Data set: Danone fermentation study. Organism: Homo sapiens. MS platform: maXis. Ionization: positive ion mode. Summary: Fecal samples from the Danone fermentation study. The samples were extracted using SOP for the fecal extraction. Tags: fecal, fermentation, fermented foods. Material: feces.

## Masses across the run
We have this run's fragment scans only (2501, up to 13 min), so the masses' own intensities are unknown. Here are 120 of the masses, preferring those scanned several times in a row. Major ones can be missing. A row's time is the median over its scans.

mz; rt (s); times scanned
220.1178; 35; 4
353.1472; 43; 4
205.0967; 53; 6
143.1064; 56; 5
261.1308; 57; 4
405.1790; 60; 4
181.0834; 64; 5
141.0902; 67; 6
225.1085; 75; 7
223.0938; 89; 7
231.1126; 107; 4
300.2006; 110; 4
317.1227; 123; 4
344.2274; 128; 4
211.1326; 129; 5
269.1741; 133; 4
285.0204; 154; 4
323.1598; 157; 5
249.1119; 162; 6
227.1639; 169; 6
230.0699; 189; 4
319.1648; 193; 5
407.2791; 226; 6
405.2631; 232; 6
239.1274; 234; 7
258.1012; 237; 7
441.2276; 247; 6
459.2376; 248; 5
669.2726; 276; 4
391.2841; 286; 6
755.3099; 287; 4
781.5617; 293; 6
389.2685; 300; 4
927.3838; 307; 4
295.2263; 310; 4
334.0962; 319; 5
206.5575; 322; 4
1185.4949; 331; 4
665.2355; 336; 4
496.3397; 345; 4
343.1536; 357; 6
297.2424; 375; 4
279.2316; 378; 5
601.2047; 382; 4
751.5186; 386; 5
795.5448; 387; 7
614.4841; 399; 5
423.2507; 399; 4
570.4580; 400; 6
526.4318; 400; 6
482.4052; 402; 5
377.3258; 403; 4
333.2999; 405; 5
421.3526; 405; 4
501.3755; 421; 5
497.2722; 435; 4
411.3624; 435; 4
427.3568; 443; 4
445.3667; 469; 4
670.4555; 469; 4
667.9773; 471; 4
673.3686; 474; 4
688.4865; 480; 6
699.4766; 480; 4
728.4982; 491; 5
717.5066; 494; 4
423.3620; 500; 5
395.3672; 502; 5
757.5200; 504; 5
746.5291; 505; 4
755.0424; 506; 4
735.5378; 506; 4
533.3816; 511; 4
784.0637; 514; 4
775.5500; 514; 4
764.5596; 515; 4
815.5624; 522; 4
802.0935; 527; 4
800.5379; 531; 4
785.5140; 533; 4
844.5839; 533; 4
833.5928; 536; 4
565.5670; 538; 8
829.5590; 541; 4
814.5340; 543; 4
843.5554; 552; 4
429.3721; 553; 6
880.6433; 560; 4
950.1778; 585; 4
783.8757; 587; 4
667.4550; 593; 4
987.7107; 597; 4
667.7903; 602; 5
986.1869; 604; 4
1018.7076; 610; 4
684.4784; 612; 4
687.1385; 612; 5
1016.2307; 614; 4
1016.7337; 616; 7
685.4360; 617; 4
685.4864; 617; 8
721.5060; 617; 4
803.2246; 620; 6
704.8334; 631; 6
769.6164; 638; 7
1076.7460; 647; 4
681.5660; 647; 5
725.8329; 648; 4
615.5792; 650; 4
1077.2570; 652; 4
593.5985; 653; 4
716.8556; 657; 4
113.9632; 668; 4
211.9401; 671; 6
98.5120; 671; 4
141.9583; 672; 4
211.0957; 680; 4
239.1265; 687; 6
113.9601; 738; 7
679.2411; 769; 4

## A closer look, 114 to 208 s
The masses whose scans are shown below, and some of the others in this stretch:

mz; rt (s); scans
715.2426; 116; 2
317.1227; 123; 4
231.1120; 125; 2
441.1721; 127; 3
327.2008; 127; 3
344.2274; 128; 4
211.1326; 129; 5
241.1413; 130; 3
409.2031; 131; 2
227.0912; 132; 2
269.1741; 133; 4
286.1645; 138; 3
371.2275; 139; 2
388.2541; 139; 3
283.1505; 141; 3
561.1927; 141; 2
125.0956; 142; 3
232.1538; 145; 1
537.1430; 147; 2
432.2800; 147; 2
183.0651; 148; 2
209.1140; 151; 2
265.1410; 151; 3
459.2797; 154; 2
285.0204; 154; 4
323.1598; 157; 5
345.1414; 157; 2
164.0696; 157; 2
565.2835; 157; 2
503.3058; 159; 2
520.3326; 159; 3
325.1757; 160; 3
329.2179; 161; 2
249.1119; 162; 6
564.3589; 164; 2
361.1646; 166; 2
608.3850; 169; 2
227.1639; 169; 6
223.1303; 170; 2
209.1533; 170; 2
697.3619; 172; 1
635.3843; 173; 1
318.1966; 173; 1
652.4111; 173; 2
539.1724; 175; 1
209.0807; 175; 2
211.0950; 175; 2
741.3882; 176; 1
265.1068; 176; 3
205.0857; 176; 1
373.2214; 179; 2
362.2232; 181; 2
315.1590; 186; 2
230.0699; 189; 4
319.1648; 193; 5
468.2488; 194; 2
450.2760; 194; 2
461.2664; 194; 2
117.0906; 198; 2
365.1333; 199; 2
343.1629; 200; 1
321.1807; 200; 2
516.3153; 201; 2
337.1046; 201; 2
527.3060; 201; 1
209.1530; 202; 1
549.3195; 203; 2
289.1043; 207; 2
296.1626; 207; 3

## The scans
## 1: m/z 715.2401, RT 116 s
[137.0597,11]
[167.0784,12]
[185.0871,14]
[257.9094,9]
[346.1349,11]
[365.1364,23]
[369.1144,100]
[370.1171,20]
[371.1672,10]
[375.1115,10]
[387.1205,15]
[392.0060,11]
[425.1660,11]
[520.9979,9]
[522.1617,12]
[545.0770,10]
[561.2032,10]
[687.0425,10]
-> Ion formula probably C30H44NaO18+. Confidence 0.53.
Annotated peaks:
- 137.0597: C8H9O2+
- 346.1349: C26H18O+•
- 369.1144: C15H22NaO9+
- 371.1672: C16H28NaO8+
- 375.1115: C12H23O13+
- 425.1660: C17H29O12+
- 561.2032: C21H37O17+

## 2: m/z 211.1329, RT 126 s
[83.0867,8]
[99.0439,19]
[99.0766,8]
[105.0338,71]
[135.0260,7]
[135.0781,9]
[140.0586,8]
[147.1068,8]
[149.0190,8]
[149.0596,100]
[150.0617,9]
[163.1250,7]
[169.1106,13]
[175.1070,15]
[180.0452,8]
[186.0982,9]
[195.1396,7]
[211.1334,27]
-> The ion is C12H19O3+. Confidence 0.96.
Annotated peaks:
- 99.0439: C5H7O2+
- 105.0338: C7H5O+
- 149.0596: C9H9O2+
- 211.1334: C12H19O3+ (precursor)

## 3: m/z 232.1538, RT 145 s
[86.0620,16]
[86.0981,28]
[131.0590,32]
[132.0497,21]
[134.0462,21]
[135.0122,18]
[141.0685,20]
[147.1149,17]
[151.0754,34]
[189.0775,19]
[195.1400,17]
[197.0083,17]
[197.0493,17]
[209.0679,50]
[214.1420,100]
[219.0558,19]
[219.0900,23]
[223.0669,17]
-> Ion formula probably C11H22NO4+. Much of the strong signal is not assigned to this ion.

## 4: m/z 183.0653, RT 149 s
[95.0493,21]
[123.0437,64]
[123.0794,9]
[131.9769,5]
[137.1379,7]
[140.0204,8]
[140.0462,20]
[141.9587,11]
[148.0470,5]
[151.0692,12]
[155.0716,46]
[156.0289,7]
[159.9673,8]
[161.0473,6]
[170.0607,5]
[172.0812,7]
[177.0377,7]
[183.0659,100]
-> C9H11O4+; most likely C9H10O4 as [M+H]+. No structure assigned. Confidence 0.94.
Annotated peaks:
- 95.0493: C6H7O+
- 123.0437: C7H7O2+
- 140.0462: C7H8O3+•
- 183.0659: C9H11O4+ (precursor)
Candidates for C9H10O4 [M+H]+, with the chance of each:
- 0.36 Syringaldehyde, COc1cc(C=O)cc(OC)c1O
- 0.08 2-hydroxy-4,6-dimethoxybenzaldehyde, COc1cc(O)c(C=O)c(OC)c1
- 0.05 methyl 3,9-dioxatricyclo[6.1.0.02,4]non-5-ene-6-carboxylate, COC(=O)C1=CC2OC2C2OC2C1
- 0.51 other

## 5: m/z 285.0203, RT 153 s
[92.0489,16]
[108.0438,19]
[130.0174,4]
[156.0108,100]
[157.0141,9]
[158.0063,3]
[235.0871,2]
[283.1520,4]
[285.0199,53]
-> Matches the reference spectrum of Sulfachloropyridazine. Formula C10H9ClN4O2S, ion [M+H]+, structure Nc1ccc(S(=O)(=O)Nc2ccc(Cl)nn2)cc1. The spectrum does not separate it from Sulfaclozine (Nc1ccc(S(=O)(=O)Nc2cncc(Cl)n2)cc1).
Annotated peaks:
- 92.0489: C6H6N+
- 108.0438: C6H6NO+
- 130.0174: C4H5ClN3+
- 156.0108: C6H6NO2S+
- 285.0199: C10H10ClN4O2S+ (precursor)

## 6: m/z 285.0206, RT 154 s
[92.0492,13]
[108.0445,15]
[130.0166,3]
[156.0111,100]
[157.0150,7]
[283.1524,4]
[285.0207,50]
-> Putatively Sulfachloropyridazine (C10H9ClN4O2S, [M+H]+): Nc1ccc(S(=O)(=O)Nc2ccc(Cl)nn2)cc1 Alternative with the same formula: Sulfaclozine (Nc1ccc(S(=O)(=O)Nc2cncc(Cl)n2)cc1).
Annotated peaks:
- 92.0492: C6H6N+
- 108.0445: C6H6NO+
- 130.0166: C4H5ClN3+
- 156.0111: C6H6NO2S+
- 285.0207: C10H10ClN4O2S+ (precursor)

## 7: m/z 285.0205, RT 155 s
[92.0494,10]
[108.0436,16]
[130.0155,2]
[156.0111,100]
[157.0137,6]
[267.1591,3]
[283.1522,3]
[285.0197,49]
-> C10H9ClN4O2S, seen as [M+H]+. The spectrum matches Sulfachloropyridazine, Nc1ccc(S(=O)(=O)Nc2ccc(Cl)nn2)cc1 (MSI level 2). Alternative with the same formula: Sulfaclozine (Nc1ccc(S(=O)(=O)Nc2cncc(Cl)n2)cc1).
Annotated peaks:
- 92.0494: C6H6N+
- 108.0436: C6H6NO+
- 130.0155: C4H5ClN3+
- 156.0111: C6H6NO2S+
- 285.0197: C10H10ClN4O2S+ (precursor)

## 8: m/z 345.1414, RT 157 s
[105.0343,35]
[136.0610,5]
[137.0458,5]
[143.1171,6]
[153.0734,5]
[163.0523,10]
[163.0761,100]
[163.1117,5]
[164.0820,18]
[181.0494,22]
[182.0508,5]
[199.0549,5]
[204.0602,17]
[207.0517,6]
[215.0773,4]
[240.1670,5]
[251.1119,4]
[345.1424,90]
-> The ion is C16H22N2NaO5+. Another ion of the same compound would help confirm this. Confidence 0.93.
Annotated peaks:
- 105.0343: C7H5O+
- 136.0610: C4H10NO4+
- 143.1171: C7H15N2O+
- 163.0761: C10H11O2+
- 163.1117: C11H15O+
- 181.0494: C9H9O4+
- 345.1424: C16H22N2NaO5+ (precursor)

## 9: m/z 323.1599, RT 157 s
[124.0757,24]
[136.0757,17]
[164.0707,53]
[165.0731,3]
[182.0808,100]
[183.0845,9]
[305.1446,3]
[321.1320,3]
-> Ion formula probably C16H23N2O5+. Confidence 0.51.
Annotated peaks:
- 124.0757: C7H10NO+
- 136.0757: C8H10NO+
- 164.0707: C9H10NO2+
- 182.0808: C9H12NO3+

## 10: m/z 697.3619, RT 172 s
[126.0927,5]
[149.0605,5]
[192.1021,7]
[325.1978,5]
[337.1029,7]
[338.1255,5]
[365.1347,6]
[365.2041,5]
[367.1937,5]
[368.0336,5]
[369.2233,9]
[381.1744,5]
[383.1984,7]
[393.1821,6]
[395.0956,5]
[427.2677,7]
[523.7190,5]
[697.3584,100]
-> C30H58NaO16+; most likely C30H58O16 as [M+Na]+. No structure assigned. Another ion of the same compound would help confirm this. Confidence 0.82.
Annotated peaks:
- 149.0605: C9H9O2+
- 325.1978: C16H30NaO5+
- 369.2233: C18H34NaO6+
- 381.1744: C16H29O10+
- 427.2677: C21H40NaO7+
- 697.3584: C30H58NaO16+ (precursor)

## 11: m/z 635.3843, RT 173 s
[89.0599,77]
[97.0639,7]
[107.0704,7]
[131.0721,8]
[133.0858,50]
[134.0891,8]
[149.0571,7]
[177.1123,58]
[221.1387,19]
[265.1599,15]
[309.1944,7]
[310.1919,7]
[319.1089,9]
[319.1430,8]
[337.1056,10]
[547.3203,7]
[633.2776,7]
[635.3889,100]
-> Small ions: 133.0858 C6H13O3+, 107.0704 C4H11O3+, 89.0599 C4H9O2+. Commonly read as 133.0858 (polyethylene glycol unit), 89.0599 (polyethylene glycol unit), though other structures fit.

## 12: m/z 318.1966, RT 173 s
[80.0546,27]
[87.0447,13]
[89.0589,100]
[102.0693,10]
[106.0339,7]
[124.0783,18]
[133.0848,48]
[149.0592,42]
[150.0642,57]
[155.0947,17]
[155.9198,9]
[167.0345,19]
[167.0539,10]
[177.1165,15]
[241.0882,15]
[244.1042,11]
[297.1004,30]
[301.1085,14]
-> Small ions: 89.0589 C4H9O2+. Commonly read as 89.0589 (polyethylene glycol unit), though other structures fit.

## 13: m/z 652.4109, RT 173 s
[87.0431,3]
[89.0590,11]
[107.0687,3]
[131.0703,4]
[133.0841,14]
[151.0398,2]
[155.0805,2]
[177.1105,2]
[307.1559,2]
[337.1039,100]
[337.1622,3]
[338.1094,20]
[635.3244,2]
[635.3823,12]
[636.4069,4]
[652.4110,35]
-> Ion formula probably C28H62NO15+. A better scan would help confirm this.

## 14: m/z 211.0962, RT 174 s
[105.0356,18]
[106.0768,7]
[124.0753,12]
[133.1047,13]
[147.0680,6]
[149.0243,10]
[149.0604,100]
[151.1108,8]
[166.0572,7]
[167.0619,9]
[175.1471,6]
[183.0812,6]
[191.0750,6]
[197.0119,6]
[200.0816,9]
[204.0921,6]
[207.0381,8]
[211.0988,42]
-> Ion formula probably C11H15O4+. Confidence 0.58.
Annotated peaks:
- 149.0604: C9H9O2+
Candidates for C11H14O4 [M+H]+, with the chance of each:
- 0.43 2-(2-Hydroxyethoxy)ethyl benzoate, O=C(OCCOCCO)c1ccccc1
- 0.57 other

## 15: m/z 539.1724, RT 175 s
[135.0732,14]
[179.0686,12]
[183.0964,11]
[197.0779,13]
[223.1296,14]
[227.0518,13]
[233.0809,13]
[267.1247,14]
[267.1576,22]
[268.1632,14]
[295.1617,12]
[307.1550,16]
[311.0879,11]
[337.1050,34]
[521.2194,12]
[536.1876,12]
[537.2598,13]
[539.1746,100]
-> Ion formula probably C23H32NaO13+.

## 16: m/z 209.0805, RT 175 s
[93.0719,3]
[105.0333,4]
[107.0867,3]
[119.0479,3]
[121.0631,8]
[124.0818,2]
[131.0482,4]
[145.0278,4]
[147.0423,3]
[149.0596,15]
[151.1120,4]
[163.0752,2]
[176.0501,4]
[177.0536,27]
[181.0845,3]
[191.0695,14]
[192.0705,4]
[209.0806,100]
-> C11H13O4+; most likely C11H12O4 as [M+H]+. No structure assigned. A better scan would help confirm this. Confidence 0.91.
Annotated peaks:
- 105.0333: C7H5O+
- 131.0482: C9H7O+
- 145.0278: C9H5O2+
- 149.0596: C9H9O2+
- 163.0752: C10H11O2+
- 177.0536: C10H9O3+
- 191.0695: C11H11O3+
- 209.0806: C11H13O4+ (precursor)
Candidates for C11H12O4 [M+H]+, with the chance of each:
- 0.13 Sinapaldehyde, COc1cc(C=CC=O)cc(OC)c1O
- 0.87 other

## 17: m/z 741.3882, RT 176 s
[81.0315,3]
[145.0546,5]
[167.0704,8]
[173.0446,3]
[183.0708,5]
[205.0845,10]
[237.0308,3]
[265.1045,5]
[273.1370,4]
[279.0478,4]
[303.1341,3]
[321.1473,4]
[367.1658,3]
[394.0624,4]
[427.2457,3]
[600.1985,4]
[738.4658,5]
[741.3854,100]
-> Small ions: 167.0704 C9H11O3+.

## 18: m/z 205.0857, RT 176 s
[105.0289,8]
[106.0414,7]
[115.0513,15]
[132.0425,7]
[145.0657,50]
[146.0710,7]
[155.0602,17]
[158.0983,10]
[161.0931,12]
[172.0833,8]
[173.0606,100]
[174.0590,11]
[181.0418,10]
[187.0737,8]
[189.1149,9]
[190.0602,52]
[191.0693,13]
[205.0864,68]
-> The ion is C12H13O3+. A better scan would help confirm this.

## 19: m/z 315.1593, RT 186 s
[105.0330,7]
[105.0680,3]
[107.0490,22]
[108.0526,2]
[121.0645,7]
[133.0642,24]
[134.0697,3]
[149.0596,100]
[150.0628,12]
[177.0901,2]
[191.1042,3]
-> The ion is C19H23O4+. Confidence 1.00.
Annotated peaks:
- 105.0330: C7H5O+
- 107.0490: C7H7O+
- 121.0645: C8H9O+
- 133.0642: C9H9O+
- 149.0596: C9H9O2+

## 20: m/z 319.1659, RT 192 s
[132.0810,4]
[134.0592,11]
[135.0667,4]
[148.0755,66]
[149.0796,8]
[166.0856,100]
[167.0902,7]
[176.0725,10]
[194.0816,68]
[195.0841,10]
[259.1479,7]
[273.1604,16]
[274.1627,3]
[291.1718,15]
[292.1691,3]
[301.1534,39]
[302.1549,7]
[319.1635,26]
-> C17H23N2O4+; most likely C17H22N2O4 as [M+H]+. No structure assigned. Confidence 0.95.
Annotated peaks:
- 132.0810: C9H10N+
- 134.0592: C8H8NO+
- 148.0755: C9H10NO+
- 166.0856: C9H12NO2+
- 194.0816: C10H12NO3+
- 273.1604: C16H21N2O2+
- 301.1534: C17H21N2O3+
- 319.1635: C17H23N2O4+ (precursor)

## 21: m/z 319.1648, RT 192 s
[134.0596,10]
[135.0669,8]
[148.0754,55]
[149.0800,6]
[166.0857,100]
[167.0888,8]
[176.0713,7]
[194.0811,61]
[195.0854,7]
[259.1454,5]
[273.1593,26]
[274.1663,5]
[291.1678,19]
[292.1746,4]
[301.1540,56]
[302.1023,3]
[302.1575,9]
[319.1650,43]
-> The ion is C17H23N2O4+. Confidence 1.00.
Annotated peaks:
- 134.0596: C8H8NO+
- 148.0754: C9H10NO+
- 166.0857: C9H12NO2+
- 176.0713: C10H10NO2+
- 194.0811: C10H12NO3+
- 273.1593: C16H21N2O2+
- 301.1540: C17H21N2O3+
- 319.1650: C17H23N2O4+ (precursor)

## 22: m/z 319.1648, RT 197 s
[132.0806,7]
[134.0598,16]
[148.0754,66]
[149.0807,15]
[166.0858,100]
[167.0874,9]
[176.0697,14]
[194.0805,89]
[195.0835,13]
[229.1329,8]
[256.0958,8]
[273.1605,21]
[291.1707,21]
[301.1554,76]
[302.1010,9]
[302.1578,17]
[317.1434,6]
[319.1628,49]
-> The ion is C17H23N2O4+. Confidence 1.00.
Annotated peaks:
- 132.0806: C9H10N+
- 134.0598: C8H8NO+
- 148.0754: C9H10NO+
- 166.0858: C9H12NO2+
- 176.0697: C10H10NO2+
- 194.0805: C10H12NO3+
- 229.1329: C14H17N2O+
- 256.0958: C15H14NO3+
- 273.1605: C16H21N2O2+
- 291.1707: C16H23N2O3+
- 301.1554: C17H21N2O3+
- 319.1628: C17H23N2O4+ (precursor)

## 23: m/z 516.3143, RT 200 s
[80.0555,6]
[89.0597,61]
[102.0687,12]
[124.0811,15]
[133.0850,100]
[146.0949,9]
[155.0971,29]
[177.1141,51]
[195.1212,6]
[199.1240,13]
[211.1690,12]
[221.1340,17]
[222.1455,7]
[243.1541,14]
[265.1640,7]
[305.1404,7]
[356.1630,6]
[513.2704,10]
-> Ion formula probably C26H46NO9+. A better scan would help confirm this. Confidence 0.86.
Annotated peaks:
- 89.0597: C4H9O2+
- 133.0850: C6H13O3+
- 177.1141: C11H15NO+•
- 211.1690: C13H23O2+
- 265.1640: C12H25O6+

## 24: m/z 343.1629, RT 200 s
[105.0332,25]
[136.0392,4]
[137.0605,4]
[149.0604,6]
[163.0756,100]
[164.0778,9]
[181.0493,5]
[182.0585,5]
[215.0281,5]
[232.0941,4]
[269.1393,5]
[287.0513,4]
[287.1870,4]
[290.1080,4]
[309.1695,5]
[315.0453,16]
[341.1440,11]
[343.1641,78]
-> Ion formula probably C17H24N2NaO4+. Confidence 0.53.
Annotated peaks:
- 105.0332: C7H5O+
- 136.0392: C7H6NO2+
- 137.0605: C8H9O2+
- 149.0604: C9H9O2+
- 163.0756: C10H11O2+
- 181.0493: C9H9O4+
- 343.1641: C17H24N2NaO4+ (precursor)

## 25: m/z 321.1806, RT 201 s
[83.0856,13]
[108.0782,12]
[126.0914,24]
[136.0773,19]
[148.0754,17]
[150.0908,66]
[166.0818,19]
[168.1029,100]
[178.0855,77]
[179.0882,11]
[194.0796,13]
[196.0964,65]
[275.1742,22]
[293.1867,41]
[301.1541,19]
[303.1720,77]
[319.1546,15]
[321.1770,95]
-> Mass differences fit CO to 293.1867, CH2O2 to 275.1742. Small ions: 126.0914 C7H12NO+, 83.0856 C6H11+.

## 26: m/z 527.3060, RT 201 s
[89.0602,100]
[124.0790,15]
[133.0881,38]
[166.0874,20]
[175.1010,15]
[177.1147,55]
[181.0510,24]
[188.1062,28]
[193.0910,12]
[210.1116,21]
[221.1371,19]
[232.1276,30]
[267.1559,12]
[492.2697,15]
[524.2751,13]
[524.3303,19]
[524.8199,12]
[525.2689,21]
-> Ion formula probably C24H47O12+. A better scan would help confirm this. Much of the strong signal is not assigned to this ion.

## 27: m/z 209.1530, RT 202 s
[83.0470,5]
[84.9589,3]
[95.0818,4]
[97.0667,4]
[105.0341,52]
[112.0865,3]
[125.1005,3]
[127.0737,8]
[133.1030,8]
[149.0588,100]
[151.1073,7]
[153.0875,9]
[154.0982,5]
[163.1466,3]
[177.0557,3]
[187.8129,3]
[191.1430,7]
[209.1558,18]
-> Ion formula probably C13H21O2+. Much of the strong signal is not assigned to this ion.

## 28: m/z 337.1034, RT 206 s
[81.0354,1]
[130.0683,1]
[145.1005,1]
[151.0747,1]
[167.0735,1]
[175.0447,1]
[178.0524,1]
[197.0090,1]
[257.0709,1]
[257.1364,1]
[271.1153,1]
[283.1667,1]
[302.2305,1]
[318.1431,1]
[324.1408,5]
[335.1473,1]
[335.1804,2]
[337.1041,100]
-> The ion is C18H18NaO5+. Another ion of the same compound would help confirm this.

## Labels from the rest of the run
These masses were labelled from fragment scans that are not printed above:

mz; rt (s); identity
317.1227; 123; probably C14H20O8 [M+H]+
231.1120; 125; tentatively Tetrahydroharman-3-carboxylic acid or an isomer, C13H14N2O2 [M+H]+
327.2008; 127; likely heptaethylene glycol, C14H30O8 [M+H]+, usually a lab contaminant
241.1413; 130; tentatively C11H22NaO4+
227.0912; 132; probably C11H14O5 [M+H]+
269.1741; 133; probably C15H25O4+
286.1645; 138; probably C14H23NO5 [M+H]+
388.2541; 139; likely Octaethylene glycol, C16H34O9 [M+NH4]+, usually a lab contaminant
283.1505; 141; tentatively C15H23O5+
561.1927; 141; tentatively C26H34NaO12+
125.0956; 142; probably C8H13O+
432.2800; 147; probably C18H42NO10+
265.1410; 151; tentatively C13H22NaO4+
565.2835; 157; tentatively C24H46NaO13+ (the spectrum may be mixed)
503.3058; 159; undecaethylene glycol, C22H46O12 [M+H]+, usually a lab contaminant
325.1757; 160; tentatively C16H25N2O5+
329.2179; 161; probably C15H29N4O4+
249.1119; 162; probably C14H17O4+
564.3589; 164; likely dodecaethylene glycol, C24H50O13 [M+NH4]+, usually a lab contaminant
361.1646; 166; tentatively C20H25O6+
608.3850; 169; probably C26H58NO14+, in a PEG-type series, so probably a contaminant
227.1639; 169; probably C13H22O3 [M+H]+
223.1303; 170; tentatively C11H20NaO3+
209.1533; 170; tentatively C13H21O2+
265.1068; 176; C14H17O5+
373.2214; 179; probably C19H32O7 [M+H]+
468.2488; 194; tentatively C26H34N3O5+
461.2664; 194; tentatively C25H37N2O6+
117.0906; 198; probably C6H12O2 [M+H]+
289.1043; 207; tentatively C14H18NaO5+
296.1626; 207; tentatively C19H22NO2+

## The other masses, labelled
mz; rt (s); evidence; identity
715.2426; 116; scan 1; tentatively C30H44NaO18+
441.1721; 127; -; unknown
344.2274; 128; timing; probably [M+NH4]+ of the molecule that gives 327.2008 (likely heptaethylene glycol), usually a lab contaminant
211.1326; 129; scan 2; C12H19O3+
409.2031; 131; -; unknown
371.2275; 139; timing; probably [M+H]+ of the molecule that gives 388.2541 (likely Octaethylene glycol), usually a lab contaminant
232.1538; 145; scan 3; tentatively C11H22NO4+ (the spectrum may be mixed)
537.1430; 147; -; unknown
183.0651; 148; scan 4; probably C9H10O4 [M+H]+
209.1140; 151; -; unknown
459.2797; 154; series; likely an ethoxylated polymer, in a series with steps of C2H4O
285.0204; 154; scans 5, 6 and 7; putatively Sulfachloropyridazine or an isomer, C10H9ClN4O2S [M+H]+, often an added standard
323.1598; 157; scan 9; tentatively C16H23N2O5+
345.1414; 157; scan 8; probably C16H22N2NaO5+
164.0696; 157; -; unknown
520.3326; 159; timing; probably [M+NH4]+ of the molecule that gives 503.3058 (undecaethylene glycol), usually a lab contaminant
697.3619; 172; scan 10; probably C30H58O16 [M+Na]+
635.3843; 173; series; likely an ethoxylated polymer, in a series with steps of C2H4O
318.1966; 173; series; likely an ethoxylated polymer, in a series with steps of C2H4O
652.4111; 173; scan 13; tentatively C28H62NO15+, in a PEG-type series, so probably a contaminant
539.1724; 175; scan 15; tentatively C23H32NaO13+
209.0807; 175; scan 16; probably C11H12O4 [M+H]+
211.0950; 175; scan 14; tentatively C11H15O4+
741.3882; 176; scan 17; unknown
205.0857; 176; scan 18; probably C12H13O3+
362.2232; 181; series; likely an ethoxylated polymer, in a series with steps of C2H4O
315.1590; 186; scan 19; C19H23O4+
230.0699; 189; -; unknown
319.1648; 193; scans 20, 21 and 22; probably C17H22N2O4 [M+H]+
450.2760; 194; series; likely an ethoxylated polymer, in a series with steps of C2H4O
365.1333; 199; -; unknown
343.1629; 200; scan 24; tentatively C17H24N2NaO4+
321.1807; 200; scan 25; unknown
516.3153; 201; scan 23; tentatively C26H46NO9+, in a PEG-type series, so probably a contaminant
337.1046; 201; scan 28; probably C18H18NaO5+
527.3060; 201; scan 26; tentatively C24H47O12+ (the spectrum may be mixed), in a PEG-type series, so probably a contaminant
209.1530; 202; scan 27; tentatively C13H21O2+ (the spectrum may be mixed)
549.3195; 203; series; likely an ethoxylated polymer, in a series with steps of C2H4O

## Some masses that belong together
- At 127 s, 2 masses probably come from one molecule, likely heptaethylene glycol (C14H30O8), usually a lab contaminant: 327.2008 [M+H]+ and 344.2274 [M+NH4]+.
- At 139 s, 2 masses probably come from one molecule, likely Octaethylene glycol (C16H34O9), usually a lab contaminant: 388.2541 [M+NH4]+ and 371.2275 [M+H]+.
- At 159 s, 2 masses probably come from one molecule, undecaethylene glycol (C22H46O12), usually a lab contaminant: 503.3058 [M+H]+ and 520.3326 [M+NH4]+.